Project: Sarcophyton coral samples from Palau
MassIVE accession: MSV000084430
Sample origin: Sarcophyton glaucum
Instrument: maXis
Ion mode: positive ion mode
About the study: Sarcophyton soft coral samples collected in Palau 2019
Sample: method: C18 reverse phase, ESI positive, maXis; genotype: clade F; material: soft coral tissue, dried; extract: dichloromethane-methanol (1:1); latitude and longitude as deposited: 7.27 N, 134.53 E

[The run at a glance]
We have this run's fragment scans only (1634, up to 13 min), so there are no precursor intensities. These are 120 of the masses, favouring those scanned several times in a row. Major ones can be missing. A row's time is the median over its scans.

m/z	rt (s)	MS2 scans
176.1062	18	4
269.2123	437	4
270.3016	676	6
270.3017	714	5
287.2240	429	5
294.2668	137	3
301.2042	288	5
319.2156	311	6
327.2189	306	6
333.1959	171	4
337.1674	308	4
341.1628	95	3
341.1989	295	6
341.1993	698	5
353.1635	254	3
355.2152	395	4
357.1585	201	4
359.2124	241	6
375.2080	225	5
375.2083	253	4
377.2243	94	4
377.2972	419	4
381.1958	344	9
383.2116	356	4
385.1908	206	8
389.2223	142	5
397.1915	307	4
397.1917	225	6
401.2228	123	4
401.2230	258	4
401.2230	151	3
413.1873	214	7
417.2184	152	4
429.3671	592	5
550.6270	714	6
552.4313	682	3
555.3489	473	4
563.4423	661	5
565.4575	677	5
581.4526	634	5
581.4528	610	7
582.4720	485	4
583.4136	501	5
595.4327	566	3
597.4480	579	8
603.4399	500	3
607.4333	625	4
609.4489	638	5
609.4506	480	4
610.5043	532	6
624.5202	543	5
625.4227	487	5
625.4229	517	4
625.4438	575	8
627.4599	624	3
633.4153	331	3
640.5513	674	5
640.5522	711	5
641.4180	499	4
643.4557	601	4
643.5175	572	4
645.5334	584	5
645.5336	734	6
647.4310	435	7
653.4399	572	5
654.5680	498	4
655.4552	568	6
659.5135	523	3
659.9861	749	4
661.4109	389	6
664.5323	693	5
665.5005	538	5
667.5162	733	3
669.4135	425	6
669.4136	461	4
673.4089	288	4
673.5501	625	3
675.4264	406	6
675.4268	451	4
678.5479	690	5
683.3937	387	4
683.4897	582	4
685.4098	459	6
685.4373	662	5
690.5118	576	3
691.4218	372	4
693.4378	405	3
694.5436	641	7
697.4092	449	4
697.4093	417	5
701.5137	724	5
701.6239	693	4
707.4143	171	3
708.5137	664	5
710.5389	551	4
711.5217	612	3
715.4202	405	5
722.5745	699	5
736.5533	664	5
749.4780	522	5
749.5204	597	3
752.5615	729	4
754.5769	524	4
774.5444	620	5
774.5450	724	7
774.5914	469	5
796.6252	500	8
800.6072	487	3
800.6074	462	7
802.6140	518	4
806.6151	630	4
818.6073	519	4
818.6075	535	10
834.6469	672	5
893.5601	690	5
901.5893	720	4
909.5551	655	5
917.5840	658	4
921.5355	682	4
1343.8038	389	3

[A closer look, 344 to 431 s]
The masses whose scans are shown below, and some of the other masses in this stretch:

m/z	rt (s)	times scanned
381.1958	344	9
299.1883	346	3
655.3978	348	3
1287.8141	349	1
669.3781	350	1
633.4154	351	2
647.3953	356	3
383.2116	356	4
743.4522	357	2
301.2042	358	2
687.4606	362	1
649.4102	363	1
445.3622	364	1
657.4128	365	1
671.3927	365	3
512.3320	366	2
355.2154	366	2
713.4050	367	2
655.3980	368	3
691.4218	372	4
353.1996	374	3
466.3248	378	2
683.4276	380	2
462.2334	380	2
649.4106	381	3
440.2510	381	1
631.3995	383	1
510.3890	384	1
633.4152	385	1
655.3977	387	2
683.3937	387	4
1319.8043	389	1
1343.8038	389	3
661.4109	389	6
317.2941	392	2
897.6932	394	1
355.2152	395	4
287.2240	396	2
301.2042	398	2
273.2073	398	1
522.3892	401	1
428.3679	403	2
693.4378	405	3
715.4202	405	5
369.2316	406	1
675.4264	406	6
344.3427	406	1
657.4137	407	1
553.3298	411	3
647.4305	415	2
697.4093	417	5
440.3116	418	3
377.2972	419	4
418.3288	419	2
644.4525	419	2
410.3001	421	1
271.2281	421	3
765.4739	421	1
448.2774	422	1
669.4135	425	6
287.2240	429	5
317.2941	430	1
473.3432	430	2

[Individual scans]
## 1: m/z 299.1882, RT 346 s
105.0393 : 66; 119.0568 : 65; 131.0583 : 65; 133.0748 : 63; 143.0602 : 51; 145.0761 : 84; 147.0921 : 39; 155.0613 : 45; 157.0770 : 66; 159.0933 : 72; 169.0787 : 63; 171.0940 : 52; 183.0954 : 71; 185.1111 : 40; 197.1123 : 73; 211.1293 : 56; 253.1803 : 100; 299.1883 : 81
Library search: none. No confident formula. Fragments with one fitting formula: 145.0761 C9H9N2+, 143.0602 C9H7N2+.

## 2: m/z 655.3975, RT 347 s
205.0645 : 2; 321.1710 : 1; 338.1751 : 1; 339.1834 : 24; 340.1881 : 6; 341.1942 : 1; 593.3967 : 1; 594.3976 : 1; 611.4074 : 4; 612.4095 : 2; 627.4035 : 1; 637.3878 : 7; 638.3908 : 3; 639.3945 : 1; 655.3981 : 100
Likely formula C40H56O6 ([M+Na]+, ion C40H56NaO6+).

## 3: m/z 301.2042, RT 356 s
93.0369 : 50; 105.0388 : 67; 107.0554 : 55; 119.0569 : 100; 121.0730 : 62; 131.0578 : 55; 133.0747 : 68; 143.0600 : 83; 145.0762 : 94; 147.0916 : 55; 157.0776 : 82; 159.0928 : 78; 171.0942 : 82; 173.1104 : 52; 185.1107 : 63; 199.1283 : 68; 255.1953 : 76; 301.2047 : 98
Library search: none. No confident formula. Fragments with one fitting formula: 145.0762 C9H9N2+.

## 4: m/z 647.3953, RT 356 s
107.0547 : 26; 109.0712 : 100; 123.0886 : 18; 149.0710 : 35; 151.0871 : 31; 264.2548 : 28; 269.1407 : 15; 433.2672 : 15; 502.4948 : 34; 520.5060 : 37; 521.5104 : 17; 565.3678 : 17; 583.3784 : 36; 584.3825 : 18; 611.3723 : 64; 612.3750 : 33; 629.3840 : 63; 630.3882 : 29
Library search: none. No confident formula. Losses from the precursor: H2O to 629.3840, 2 H2O to 611.3723, CH2O2 + H2O to 583.3784. Fragments with one fitting formula: 151.0871 C8H11N2O+.

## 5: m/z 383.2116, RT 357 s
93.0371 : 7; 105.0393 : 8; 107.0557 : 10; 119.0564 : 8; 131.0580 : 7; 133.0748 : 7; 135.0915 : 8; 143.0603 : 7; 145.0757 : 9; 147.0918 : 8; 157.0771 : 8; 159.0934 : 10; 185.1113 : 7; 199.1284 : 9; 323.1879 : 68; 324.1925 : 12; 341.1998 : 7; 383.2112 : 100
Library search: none. No confident formula. Losses from the precursor: C2H2O to 341.1998. Fragments with one fitting formula: 145.0757 C9H9N2+, 143.0603 C9H7N2+, 135.0915 C8H11N2+.

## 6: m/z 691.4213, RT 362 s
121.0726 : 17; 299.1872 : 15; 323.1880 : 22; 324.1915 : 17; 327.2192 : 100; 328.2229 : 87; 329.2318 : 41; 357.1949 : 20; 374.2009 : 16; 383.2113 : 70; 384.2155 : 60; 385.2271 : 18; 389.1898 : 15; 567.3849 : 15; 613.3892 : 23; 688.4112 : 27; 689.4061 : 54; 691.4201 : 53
Best ion formula, uncertain: C42H59O8+. This scan alone may not settle the call.

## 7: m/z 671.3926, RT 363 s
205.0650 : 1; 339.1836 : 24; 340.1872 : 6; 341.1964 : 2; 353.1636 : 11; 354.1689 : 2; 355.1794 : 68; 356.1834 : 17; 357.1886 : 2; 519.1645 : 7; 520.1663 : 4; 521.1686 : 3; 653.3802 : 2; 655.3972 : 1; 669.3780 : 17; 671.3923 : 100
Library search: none. No confident formula.

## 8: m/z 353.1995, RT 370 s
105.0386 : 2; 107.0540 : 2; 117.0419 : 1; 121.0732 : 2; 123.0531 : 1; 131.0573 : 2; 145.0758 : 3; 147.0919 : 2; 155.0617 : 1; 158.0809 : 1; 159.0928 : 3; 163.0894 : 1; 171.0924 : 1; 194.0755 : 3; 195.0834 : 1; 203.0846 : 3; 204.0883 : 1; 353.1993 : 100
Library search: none. No confident formula. Fragments with one fitting formula: 145.0758 C9H9N2+.

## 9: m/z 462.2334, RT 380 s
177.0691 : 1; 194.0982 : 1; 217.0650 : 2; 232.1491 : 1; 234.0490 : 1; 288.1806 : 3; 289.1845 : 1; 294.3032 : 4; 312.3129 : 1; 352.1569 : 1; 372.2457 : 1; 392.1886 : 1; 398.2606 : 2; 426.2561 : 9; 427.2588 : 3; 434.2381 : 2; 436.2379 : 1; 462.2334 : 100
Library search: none. No confident formula. Losses from the precursor: CO to 434.2381, HCl to 426.2561.

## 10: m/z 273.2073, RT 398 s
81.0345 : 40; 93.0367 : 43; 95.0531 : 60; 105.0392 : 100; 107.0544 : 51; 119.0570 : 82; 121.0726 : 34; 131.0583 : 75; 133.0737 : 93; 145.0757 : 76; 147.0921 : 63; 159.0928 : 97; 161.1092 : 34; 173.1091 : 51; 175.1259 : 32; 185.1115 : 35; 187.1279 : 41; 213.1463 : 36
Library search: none. No confident formula. Fragments with one fitting formula: 145.0757 C9H9N2+.

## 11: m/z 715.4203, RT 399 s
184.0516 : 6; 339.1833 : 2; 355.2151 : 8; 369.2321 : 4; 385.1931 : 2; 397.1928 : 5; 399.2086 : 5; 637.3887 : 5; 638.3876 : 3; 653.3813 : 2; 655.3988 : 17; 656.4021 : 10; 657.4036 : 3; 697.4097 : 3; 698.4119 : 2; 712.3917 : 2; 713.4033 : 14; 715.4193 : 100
Best formula C38H51FN10O3 as [M+H]+; not identified further.
Fragment ions:
715.4193 precursor
697.4097 C38H50FN10O2+ (loss of H2O)
656.4021 C36H50N9O3+ (loss of C2H2FN)
655.3988 C36H48FN10O+ (loss of C2H4O2)
653.3813 C36H46FN10O+ (loss of C2H6O2)
638.3876 C37H47FN8O+•
637.3887 C36H46FN10+ (loss of C2H6O3)
399.2086 C23H28FN2O3+
397.1928 C23H26FN2O3+
385.1931 C22H26FN2O3+
369.2321 C26H29N2+
355.2151 C17H28FN4O3+
339.1833 C16H24FN4O3+
184.0516 C7H7FN3O2+

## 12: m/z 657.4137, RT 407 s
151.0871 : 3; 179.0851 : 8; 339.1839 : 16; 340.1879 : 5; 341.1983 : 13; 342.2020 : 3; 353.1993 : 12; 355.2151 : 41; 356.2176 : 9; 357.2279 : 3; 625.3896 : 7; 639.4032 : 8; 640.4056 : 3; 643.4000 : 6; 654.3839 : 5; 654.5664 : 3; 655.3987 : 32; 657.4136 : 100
Best ion formula, uncertain: C42H57O6+. This ion alone may not settle the call.

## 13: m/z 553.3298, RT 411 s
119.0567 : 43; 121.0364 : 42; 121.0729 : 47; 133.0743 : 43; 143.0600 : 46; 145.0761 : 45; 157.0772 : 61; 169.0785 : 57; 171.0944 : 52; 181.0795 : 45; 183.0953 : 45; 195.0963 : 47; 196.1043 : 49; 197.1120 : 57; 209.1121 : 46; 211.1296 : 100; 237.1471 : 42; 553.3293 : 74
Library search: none. No confident formula. Fragments with one fitting formula: 145.0761 C9H9N2+, 143.0600 C9H7N2+.

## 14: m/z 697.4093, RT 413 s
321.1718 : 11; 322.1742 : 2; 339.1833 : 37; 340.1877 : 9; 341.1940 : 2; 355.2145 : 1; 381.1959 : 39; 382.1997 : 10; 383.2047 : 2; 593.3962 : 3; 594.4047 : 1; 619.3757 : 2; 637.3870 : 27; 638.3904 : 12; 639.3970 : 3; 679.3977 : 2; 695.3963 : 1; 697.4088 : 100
Best ion formula, uncertain: C42H58NaO7+. This ion alone may not settle the call.

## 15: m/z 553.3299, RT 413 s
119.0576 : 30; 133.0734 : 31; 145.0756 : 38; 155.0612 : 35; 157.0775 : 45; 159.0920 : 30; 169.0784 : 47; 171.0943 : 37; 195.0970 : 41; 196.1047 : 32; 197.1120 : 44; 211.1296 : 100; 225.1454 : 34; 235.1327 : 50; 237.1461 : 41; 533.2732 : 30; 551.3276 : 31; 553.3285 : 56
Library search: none. No confident formula. Fragments with one fitting formula: 145.0756 C9H9N2+.

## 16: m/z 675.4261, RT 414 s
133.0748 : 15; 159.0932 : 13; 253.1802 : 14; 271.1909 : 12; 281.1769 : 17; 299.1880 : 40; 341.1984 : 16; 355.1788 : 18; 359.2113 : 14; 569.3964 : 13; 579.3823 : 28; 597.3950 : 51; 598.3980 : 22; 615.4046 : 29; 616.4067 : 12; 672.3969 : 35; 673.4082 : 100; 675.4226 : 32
Best ion formula, uncertain: C42H59O7+. This scan alone may not settle the call.

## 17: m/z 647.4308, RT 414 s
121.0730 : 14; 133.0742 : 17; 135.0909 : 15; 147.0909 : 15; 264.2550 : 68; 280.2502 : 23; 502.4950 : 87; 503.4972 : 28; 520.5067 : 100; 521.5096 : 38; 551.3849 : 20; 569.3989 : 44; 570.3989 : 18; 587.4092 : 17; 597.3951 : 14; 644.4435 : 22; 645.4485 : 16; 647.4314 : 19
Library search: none. No confident formula. Losses from the precursor: C2H4O2 to 587.4092.

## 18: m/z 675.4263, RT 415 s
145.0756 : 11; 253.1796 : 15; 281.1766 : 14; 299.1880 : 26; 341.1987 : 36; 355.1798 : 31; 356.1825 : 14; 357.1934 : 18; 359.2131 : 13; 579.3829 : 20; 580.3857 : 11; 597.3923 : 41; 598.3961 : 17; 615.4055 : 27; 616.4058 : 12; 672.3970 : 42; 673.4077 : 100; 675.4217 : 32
Best ion formula, uncertain: C42H59O7+. This scan alone may not settle the call.

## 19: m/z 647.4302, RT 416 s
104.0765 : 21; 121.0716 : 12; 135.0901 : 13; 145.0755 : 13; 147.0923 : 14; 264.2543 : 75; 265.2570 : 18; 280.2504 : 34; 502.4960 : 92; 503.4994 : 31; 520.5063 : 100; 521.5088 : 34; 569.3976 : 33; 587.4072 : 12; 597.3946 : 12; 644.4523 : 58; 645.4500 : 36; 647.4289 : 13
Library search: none. No confident formula. Losses from the precursor: C2H4O2 to 587.4072. Fragments with one fitting formula: 145.0755 C9H9N2+.

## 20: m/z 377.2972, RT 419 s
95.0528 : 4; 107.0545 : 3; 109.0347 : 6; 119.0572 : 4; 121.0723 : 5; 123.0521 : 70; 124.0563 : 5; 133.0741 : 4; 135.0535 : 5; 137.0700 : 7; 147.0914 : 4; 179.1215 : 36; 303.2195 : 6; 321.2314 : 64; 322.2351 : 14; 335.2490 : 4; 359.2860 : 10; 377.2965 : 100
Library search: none. No confident formula. Losses from the precursor: H2O to 359.2860.

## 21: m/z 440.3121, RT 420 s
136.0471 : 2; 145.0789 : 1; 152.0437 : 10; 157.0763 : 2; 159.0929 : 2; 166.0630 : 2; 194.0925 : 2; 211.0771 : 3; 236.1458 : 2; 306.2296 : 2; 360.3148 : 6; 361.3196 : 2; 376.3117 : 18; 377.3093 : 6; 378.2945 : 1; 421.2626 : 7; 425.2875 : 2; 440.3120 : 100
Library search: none. No confident formula. Fragments with one fitting formula: 157.0763 C10H9N2+.

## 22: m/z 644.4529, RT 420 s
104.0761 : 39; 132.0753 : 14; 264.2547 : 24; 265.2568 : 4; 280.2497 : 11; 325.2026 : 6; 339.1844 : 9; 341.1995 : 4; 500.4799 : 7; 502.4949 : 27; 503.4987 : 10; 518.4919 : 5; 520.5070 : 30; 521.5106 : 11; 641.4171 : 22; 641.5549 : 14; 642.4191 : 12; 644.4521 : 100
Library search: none. No confident formula.

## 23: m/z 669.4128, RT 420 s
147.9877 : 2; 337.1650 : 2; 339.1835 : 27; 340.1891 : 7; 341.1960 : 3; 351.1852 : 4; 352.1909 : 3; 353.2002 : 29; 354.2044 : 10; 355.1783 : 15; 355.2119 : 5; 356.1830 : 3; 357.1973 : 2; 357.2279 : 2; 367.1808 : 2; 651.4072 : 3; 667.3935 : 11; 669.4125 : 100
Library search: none. Ranked ion formulas (unconfirmed): C38H57N2O8+ 0.16.

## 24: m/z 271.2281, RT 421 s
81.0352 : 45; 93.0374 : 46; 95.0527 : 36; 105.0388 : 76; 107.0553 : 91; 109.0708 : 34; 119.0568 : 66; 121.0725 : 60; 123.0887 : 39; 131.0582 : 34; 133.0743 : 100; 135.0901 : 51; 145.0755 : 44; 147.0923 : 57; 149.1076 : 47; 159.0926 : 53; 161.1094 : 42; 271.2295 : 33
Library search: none. No confident formula.

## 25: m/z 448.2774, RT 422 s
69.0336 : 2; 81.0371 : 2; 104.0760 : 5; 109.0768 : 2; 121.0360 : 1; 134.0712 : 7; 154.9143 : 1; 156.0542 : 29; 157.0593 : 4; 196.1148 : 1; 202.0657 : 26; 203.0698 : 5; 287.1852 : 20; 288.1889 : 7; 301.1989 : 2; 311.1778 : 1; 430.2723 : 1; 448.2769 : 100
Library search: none. No confident formula. Fragments with one fitting formula: 134.0712 C7H8N3+, 69.0336 C4H5O+.

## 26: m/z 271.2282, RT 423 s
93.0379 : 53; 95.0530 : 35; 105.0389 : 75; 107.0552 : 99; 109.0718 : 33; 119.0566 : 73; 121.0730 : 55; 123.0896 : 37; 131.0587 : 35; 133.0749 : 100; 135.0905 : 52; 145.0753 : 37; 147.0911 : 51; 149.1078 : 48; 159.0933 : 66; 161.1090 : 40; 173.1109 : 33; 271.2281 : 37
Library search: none. No confident formula.

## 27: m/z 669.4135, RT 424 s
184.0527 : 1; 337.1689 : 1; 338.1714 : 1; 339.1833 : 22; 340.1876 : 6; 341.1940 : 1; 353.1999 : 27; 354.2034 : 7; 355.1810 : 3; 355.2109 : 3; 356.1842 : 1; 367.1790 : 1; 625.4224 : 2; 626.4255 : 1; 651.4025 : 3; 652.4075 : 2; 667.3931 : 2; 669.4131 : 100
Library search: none. Ranked ion formulas (unconfirmed): C38H57N2O8+ 0.46. Losses from the precursor: H2O to 651.4025.

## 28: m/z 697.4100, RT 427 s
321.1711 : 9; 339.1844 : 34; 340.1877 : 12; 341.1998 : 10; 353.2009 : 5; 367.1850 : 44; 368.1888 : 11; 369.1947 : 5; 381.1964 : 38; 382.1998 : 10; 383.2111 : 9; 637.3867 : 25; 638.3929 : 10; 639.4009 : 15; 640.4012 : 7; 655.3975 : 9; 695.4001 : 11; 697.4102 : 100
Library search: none. No confident formula. Losses from the precursor: C2H2O to 655.3975, C2H4O2 to 637.3867.

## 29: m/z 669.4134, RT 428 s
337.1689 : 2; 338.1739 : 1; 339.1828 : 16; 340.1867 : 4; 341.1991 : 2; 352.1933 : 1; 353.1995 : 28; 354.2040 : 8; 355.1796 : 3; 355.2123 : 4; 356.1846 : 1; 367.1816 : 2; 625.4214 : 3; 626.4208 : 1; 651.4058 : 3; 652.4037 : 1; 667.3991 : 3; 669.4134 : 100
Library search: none. No confident formula.

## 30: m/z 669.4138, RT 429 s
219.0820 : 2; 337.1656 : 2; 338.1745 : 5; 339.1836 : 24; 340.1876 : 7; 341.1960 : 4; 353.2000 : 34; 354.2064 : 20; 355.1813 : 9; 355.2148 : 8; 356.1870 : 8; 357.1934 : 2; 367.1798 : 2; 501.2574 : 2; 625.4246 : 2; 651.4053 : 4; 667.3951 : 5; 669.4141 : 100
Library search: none. Ranked ion formulas (unconfirmed): C38H57N2O8+ 0.32.

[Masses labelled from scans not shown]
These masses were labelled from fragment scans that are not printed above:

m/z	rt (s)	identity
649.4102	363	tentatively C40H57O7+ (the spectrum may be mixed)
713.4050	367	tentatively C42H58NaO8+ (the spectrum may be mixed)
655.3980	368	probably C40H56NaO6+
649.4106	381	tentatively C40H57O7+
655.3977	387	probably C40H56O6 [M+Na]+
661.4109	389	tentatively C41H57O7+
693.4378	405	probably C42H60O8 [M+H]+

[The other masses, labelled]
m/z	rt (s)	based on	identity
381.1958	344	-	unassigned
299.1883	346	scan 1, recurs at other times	unassigned (perhaps background, or a peak's tail)
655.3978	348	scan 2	probably C40H56O6 [M+Na]+
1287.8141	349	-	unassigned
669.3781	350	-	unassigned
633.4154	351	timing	probably [M+H]+ of the molecule that gives 655.3978 (C40H56O6)
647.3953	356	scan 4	unassigned
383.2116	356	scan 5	unassigned
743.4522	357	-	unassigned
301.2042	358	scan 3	unassigned
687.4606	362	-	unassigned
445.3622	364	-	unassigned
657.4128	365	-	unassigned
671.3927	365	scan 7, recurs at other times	unassigned (perhaps background, or a peak's tail)
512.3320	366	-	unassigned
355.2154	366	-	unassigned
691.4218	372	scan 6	tentatively C42H59O8+
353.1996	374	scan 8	unassigned
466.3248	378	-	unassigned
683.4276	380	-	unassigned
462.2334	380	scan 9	unassigned
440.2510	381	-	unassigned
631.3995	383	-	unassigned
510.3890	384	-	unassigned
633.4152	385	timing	probably [M+H]+ of the molecule that gives 655.3977 (C40H56O6)
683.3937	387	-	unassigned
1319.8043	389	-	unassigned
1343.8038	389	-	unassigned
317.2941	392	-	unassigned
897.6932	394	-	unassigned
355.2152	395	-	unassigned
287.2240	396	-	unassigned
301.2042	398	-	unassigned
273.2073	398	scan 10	unassigned
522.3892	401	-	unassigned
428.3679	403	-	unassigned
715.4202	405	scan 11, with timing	probably C38H51FN10O3 [M+H]+, though it may just be [M+Na]+ of the molecule that gives 693.4378 (C42H60O8)
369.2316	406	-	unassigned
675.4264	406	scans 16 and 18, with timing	probably [M+H-H2O]+ of the molecule that gives 693.4378 (C42H60O8)
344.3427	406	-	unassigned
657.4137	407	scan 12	tentatively C42H57O6+
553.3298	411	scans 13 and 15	unassigned
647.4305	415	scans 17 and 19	unassigned
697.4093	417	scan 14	tentatively C42H58NaO7+
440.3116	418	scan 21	unassigned
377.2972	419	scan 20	unassigned
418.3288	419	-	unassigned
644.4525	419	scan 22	unassigned
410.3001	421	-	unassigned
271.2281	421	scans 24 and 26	unassigned
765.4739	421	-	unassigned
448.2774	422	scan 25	unassigned
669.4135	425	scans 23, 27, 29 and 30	unassigned
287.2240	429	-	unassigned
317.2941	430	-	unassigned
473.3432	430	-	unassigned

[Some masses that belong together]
- At 348 s, 2 masses probably come from one molecule, C40H56O6: 655.3978 [M+Na]+ and 633.4154 [M+H]+.
- At 387 s, 2 masses probably come from one molecule, C40H56O6: 655.3977 [M+Na]+ and 633.4152 [M+H]+.
- At 405 s, 2 masses probably come from one molecule, C42H60O8: 693.4378 [M+H]+ and 675.4264 [M+H-H2O]+.